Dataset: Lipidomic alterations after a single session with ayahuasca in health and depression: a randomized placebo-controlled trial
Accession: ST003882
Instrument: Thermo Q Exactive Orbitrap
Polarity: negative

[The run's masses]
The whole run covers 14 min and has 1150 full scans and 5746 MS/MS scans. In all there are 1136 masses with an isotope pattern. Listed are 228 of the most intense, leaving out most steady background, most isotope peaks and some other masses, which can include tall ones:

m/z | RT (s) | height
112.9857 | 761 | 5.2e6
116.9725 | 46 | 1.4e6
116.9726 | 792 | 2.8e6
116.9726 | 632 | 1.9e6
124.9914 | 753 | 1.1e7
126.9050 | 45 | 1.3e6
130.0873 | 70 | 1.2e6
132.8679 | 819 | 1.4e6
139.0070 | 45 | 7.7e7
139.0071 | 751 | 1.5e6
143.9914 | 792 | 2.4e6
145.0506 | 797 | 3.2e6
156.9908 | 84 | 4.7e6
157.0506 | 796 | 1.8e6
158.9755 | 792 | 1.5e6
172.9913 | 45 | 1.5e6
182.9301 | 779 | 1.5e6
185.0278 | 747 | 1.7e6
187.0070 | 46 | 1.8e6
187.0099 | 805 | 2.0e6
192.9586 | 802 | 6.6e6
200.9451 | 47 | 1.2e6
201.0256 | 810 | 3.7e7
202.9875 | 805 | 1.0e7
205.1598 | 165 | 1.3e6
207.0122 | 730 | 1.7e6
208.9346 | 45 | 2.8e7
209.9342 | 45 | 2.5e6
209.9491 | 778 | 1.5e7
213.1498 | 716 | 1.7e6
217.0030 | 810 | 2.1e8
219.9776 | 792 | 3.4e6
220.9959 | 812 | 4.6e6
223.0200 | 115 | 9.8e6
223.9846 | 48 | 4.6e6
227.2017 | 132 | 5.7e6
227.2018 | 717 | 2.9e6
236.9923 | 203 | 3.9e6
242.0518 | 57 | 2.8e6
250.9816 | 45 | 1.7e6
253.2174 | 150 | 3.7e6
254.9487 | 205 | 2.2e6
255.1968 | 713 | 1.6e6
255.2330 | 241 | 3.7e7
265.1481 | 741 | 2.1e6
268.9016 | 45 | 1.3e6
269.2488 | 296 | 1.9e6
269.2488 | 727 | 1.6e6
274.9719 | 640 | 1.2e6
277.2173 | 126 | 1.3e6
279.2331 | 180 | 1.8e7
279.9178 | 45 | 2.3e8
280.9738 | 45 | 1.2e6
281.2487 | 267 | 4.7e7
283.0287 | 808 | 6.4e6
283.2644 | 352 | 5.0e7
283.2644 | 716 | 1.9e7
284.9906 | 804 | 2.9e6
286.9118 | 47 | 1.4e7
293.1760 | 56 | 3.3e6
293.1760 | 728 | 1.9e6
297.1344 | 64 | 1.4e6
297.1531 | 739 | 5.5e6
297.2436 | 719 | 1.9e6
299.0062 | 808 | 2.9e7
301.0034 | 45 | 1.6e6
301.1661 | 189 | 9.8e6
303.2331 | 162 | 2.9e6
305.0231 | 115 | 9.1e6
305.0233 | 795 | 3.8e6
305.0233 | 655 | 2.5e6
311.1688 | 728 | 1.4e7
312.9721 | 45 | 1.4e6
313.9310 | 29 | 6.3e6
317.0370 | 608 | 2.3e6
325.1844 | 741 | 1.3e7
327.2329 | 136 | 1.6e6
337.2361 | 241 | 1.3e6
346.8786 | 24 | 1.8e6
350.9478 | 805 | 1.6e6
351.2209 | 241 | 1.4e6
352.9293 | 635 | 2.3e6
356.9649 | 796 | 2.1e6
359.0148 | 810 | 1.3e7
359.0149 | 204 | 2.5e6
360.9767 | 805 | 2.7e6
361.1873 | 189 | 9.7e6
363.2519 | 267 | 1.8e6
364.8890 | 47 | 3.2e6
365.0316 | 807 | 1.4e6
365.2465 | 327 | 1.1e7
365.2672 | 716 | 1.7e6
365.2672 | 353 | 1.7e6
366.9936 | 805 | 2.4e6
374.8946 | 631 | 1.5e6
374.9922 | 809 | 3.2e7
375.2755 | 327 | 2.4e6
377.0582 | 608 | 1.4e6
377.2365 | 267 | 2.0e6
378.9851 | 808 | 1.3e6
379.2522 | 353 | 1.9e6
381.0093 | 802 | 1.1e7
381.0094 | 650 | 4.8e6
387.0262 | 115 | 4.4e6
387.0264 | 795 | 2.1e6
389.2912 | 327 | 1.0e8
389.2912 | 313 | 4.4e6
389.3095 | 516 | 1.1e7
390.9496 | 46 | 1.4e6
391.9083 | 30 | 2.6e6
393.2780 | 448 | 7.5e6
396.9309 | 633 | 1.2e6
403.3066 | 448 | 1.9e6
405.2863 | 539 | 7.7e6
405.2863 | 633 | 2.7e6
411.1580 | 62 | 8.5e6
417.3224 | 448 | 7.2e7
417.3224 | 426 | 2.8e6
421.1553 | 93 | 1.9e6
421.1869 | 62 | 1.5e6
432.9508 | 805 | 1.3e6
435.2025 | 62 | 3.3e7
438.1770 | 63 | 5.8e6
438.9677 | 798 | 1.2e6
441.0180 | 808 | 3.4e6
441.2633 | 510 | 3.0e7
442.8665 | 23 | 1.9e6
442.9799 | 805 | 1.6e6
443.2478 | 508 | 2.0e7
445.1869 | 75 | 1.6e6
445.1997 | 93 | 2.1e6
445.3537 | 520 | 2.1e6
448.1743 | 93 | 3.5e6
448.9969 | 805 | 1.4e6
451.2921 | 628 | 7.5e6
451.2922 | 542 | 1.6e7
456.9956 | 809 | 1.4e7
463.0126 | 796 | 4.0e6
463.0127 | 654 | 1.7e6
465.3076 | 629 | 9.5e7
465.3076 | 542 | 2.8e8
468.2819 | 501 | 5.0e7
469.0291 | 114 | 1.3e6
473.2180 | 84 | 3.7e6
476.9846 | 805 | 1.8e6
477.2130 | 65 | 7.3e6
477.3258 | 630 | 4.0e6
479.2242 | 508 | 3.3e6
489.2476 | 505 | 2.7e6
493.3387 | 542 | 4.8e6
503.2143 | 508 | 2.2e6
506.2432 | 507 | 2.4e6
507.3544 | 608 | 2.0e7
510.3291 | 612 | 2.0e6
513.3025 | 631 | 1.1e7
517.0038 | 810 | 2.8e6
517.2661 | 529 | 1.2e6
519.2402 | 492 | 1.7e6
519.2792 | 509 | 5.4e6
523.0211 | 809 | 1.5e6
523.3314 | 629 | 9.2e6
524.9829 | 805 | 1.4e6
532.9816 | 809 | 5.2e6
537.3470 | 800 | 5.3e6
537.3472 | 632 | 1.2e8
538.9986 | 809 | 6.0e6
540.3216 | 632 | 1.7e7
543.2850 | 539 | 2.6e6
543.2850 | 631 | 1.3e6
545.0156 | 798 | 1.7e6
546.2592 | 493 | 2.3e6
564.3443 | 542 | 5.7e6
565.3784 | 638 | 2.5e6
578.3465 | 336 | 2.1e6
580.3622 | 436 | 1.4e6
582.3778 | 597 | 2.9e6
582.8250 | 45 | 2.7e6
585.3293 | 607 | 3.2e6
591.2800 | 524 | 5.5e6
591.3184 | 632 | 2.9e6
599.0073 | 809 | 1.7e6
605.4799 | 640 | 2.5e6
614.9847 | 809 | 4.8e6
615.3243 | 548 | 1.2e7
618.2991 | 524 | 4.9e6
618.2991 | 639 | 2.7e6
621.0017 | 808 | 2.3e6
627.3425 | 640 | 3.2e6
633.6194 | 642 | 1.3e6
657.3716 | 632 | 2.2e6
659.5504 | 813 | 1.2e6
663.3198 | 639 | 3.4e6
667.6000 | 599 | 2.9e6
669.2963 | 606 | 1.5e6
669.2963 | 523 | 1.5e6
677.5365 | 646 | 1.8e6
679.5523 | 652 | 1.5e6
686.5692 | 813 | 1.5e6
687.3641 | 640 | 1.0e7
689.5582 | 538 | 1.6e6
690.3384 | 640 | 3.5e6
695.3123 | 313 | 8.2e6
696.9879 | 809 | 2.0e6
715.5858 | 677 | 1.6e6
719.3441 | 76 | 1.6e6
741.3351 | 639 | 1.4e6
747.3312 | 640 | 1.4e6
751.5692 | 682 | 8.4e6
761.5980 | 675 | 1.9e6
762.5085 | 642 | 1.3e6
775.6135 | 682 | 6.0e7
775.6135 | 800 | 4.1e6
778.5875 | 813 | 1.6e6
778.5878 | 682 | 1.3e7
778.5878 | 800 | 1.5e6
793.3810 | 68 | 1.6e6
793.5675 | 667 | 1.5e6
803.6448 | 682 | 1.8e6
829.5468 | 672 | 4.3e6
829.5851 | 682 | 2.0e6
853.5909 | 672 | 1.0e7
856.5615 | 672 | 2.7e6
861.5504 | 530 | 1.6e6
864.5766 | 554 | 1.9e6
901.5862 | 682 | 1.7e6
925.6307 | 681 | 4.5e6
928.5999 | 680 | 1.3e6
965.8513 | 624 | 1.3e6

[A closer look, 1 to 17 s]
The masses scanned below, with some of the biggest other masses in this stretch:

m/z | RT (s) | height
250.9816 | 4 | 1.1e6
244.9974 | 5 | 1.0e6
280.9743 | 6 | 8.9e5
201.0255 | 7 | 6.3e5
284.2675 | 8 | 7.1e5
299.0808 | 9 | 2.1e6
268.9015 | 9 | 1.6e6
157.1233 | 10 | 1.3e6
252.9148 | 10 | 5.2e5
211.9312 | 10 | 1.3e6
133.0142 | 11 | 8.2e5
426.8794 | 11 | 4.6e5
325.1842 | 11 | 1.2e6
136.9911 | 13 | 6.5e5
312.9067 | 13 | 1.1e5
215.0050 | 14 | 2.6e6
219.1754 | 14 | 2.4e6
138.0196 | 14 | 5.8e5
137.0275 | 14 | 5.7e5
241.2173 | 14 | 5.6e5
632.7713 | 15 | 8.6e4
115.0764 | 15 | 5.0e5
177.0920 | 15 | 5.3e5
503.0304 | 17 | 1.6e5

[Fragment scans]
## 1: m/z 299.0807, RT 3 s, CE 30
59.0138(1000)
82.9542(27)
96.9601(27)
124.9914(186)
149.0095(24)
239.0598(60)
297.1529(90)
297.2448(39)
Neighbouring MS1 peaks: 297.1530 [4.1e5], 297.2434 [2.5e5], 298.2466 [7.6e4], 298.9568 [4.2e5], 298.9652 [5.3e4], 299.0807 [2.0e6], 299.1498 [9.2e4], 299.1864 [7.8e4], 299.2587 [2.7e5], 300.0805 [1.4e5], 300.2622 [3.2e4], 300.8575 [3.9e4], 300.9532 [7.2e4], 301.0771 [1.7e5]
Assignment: Ranked ion formulas (unconfirmed): C10H19O8S-, score 0.87. Assuming C10H19O8S-: assigned ions: 124.9914 C2H5O4S-, 59.0138 C2H3O2-. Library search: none.

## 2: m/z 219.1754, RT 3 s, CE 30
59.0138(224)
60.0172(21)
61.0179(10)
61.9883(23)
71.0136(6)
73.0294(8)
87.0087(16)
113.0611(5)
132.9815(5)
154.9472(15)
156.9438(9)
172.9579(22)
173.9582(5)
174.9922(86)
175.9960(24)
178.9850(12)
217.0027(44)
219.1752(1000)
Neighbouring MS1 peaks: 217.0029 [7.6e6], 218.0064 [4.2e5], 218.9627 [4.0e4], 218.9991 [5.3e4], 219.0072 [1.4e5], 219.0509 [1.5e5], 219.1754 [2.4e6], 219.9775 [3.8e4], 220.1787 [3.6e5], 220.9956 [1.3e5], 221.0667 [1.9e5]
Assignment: No formula scored well. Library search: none.

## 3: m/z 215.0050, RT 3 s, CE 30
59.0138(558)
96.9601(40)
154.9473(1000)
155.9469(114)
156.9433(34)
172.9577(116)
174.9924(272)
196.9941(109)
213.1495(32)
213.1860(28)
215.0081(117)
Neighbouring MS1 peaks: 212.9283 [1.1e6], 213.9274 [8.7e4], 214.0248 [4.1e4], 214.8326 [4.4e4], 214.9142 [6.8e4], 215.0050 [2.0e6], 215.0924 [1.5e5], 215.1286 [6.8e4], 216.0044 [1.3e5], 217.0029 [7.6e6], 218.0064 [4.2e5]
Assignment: Precursor loses H2O to 196.9941, C3H6 to 172.9577. Ranked ion formulas (unconfirmed): C7H8N2O2PS-, score 0.19. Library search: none.

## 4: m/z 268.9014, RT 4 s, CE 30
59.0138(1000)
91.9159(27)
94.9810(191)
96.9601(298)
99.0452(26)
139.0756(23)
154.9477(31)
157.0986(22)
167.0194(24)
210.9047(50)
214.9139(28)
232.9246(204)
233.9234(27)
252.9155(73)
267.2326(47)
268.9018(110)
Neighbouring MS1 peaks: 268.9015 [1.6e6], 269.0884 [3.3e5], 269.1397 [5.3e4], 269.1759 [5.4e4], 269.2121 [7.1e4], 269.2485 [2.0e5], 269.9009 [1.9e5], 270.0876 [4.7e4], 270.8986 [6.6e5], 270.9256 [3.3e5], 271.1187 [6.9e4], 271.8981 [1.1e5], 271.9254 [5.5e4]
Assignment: Likely inorganic or metal-containing ion. (p = 0.80)

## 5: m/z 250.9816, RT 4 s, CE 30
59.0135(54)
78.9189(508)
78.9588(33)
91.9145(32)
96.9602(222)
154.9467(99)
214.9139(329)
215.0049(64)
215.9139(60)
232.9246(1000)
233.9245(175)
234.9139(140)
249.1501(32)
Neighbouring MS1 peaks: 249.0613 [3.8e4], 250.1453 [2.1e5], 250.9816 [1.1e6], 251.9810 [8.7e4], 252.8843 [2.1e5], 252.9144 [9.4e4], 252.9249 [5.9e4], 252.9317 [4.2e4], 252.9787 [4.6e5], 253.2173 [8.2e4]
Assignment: Likely inorganic or metal-containing ion. (p = 0.80)

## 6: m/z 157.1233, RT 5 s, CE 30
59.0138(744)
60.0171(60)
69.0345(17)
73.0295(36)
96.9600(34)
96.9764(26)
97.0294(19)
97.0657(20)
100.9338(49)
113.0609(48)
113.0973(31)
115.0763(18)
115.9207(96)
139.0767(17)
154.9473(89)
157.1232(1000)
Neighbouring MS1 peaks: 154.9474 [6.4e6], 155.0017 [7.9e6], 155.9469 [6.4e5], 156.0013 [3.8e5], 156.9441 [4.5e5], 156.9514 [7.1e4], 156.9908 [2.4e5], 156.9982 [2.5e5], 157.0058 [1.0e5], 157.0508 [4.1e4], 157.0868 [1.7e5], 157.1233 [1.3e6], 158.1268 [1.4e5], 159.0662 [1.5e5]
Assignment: Fragments: 113.0973 C7H13O-, 113.0609 C6H9O2-, 73.0295 C3H5O2-, 59.0138 C2H3O2-. C9H17O2-; most likely C9H18O2 as [M-H]-. No structure assigned. (p = 0.72) The spectrum may be mixed.

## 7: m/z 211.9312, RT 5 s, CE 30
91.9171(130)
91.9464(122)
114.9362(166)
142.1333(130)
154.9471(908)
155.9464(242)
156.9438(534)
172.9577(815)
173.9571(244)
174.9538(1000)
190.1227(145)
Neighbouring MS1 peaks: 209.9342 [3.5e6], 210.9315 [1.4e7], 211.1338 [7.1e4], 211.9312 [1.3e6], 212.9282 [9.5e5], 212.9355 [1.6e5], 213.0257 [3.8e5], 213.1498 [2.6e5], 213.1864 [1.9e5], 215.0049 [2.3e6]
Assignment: Likely inorganic or metal-containing ion. (p = 0.80)

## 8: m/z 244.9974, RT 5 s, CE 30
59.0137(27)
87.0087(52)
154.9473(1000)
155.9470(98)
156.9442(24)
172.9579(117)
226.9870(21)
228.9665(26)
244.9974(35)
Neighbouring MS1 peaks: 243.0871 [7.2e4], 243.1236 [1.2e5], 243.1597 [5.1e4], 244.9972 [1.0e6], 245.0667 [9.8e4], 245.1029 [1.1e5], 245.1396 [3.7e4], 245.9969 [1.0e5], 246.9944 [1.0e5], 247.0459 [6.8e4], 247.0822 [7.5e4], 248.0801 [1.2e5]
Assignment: Likely inorganic or metal-containing ion. (p = 0.80)

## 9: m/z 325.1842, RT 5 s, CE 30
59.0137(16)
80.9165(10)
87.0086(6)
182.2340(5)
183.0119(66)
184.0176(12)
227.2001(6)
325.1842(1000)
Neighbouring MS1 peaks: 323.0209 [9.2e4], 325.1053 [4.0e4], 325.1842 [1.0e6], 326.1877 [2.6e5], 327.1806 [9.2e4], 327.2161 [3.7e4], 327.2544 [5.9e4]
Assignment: C18H29O3S-; most likely C18H30O3S as [M-H]-. No structure assigned. (p = 0.80). Likely class: Benzene and substituted derivatives.
Chance of each structure for C18H30O3S [M-H]-: 4-dodecan-3-ylbenzenesulfonic acid, CCCCCCCCCC(CC)c1ccc(S(=O)(=O)O)cc1: 0.14 | 4-dodecan-2-ylbenzenesulfonic acid, CCCCCCCCCCC(C)c1ccc(S(=O)(=O)O)cc1: 0.08 | Dodecylbenzenesulfonic acid, CCCCCCCCCCCCc1ccc(S(=O)(=O)O)cc1: 0.06 | 4-dodecan-4-ylbenzenesulfonic acid, CCCCCCCCC(CCC)c1ccc(S(=O)(=O)O)cc1: 0.04 | 4-dodecan-5-ylbenzenesulfonic acid, CCCCCCCC(CCCC)c1ccc(S(=O)(=O)O)cc1: 0.04 | other: 0.64

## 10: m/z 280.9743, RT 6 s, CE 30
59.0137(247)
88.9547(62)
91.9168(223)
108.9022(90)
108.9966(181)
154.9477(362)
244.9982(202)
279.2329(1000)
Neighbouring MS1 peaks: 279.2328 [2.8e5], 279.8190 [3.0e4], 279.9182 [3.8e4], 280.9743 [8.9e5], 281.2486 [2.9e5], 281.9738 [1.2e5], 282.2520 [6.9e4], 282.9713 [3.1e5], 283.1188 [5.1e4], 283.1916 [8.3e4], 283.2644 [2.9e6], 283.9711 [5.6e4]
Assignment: Precursor loses HCl to 244.9982. By mass alone: 59.0137 C2H3O2-. No formula scored well. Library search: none.

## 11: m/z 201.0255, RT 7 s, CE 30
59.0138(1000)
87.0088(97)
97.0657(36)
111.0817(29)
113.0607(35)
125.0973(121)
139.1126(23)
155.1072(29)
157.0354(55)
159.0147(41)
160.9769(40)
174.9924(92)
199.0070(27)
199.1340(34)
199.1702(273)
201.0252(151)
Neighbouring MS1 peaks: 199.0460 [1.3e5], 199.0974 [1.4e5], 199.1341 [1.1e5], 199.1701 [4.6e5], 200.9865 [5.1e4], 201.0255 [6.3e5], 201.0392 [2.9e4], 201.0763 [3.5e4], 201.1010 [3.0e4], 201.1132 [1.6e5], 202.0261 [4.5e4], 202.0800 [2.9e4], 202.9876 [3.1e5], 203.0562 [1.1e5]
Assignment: No formula scored well. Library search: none.

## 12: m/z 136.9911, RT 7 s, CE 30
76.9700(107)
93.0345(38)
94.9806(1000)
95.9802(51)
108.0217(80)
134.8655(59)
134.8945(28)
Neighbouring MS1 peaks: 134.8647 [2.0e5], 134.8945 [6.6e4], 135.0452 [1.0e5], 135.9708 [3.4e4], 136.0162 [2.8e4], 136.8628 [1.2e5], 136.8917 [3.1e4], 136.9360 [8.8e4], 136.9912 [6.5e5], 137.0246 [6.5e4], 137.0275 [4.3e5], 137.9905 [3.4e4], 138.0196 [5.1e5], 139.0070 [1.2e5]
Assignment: Likely inorganic or metal-containing ion. (p = 0.80) The spectrum may be mixed.

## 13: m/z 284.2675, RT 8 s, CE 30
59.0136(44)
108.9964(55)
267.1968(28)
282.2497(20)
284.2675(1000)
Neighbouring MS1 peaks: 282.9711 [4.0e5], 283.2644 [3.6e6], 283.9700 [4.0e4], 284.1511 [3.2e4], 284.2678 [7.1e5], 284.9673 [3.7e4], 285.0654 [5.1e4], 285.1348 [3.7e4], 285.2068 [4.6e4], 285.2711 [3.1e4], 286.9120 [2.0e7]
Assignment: Composition C18H35O2-; not identified further. What was isolated is the M+1 isotope of that ion.

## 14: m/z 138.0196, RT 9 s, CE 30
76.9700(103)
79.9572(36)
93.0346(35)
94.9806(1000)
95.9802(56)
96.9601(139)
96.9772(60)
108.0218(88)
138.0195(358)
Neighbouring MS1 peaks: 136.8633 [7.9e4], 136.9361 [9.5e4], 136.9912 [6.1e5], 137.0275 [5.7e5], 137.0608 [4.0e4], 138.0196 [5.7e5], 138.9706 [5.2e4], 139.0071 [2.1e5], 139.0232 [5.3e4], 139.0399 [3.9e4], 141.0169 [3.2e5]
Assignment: Composition C6H4NO3-; not identified further. Much of the strong signal is not assigned to this ion.

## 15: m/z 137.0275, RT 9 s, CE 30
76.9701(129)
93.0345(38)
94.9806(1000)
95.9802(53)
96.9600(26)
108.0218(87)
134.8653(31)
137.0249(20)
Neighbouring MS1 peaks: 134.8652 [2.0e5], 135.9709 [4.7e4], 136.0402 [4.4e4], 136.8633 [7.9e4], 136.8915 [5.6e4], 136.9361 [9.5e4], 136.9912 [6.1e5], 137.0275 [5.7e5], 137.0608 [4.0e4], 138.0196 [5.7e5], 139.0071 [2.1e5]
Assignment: Precursor loses C3H6 to 94.9806. Ranked ion formulas (unconfirmed): C4H9O3S-, score 0.46. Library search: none. The spectrum may be mixed.

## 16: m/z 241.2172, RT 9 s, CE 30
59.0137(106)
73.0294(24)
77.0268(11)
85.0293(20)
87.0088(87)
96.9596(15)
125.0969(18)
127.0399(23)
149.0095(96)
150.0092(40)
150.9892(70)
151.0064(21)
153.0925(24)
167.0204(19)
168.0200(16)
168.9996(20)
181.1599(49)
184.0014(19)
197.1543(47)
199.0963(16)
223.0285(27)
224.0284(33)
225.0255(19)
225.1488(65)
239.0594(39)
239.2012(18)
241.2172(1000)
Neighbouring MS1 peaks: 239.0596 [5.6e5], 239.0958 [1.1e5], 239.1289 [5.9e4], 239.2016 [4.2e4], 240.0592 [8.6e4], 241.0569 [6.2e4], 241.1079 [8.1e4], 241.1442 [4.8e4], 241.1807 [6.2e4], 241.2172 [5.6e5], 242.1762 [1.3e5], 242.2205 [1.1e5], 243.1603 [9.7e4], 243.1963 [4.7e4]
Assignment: C15H29O2-; most likely C15H30O2 as [M-H]-. No structure assigned.

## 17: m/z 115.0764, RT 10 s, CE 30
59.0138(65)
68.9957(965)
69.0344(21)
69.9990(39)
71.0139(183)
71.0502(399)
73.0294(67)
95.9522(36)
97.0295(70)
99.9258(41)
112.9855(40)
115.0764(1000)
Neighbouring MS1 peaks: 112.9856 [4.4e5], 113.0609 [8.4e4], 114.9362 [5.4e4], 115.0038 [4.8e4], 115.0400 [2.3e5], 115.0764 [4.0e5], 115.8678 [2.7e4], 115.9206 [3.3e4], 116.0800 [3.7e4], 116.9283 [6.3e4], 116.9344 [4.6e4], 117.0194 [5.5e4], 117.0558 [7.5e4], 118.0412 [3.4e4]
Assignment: C6H11O2-; most likely C6H12O2 as [M-H]-. No structure assigned.

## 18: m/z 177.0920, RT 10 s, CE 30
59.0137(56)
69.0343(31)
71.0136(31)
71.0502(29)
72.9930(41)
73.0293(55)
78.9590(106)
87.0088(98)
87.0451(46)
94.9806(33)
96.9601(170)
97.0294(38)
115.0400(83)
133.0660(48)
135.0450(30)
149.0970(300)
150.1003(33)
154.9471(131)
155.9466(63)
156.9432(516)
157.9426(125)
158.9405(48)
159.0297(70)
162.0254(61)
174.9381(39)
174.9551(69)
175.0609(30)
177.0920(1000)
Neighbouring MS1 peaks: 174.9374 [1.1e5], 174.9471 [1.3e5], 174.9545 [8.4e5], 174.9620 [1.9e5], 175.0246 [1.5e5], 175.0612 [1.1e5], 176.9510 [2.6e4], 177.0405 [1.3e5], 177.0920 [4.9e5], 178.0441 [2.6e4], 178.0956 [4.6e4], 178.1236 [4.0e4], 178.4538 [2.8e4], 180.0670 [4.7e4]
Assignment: Precursor loses CO to 149.0970. Assigned product ions: 149.0970 C10H13O-, 59.0137 C2H3O2-. C11H13O2-; most likely C11H14O2 as [M-H]-. No structure assigned.

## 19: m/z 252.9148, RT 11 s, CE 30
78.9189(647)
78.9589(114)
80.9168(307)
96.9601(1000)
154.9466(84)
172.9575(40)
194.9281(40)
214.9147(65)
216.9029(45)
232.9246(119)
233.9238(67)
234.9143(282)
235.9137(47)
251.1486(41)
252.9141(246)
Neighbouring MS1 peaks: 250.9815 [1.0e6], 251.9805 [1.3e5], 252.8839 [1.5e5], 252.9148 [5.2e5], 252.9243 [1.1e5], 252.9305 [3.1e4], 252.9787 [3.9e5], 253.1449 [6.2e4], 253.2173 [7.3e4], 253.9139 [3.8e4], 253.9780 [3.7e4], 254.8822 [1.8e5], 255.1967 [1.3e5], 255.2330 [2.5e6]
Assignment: Likely inorganic or metal-containing ion. (p = 0.80) The spectrum may be mixed.

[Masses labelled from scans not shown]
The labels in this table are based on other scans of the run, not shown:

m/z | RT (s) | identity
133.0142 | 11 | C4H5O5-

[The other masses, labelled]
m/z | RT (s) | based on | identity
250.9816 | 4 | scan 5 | probably an inorganic or metal-containing ion
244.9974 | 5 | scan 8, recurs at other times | probably an inorganic or metal-containing ion (perhaps background, or a peak's tail)
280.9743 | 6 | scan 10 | unassigned
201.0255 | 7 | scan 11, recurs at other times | unassigned (perhaps background, or a peak's tail)
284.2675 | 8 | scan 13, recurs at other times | perhaps an isotope peak of C18H35O2- (perhaps background, or a peak's tail)
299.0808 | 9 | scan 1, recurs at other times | unassigned (perhaps background, or a peak's tail)
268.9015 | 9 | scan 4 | probably an inorganic or metal-containing ion
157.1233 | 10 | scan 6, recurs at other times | probably C9H18O2 [M-H]- (the spectrum may be mixed) (perhaps background, or a peak's tail)
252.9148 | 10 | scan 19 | probably an inorganic or metal-containing ion
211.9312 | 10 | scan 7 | probably an inorganic or metal-containing ion
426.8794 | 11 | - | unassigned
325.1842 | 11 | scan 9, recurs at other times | probably C18H30O3S [M-H]- (perhaps background, or a peak's tail)
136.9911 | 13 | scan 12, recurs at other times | probably an inorganic or metal-containing ion (perhaps background, or a peak's tail)
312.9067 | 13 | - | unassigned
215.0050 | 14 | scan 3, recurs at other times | unassigned (perhaps background, or a peak's tail)
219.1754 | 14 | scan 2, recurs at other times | unassigned (perhaps background, or a peak's tail)
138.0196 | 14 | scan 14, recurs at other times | probably C6H4NO3- (the spectrum may be mixed) (perhaps background, or a peak's tail)
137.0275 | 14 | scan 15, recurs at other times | unassigned (perhaps background, or a peak's tail)
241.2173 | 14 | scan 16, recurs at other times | probably C15H30O2 [M-H]- (perhaps background, or a peak's tail)
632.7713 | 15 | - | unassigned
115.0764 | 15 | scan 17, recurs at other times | probably C6H12O2 [M-H]- (perhaps background, or a peak's tail)
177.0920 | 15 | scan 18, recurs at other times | probably C11H14O2 [M-H]- (perhaps background, or a peak's tail)
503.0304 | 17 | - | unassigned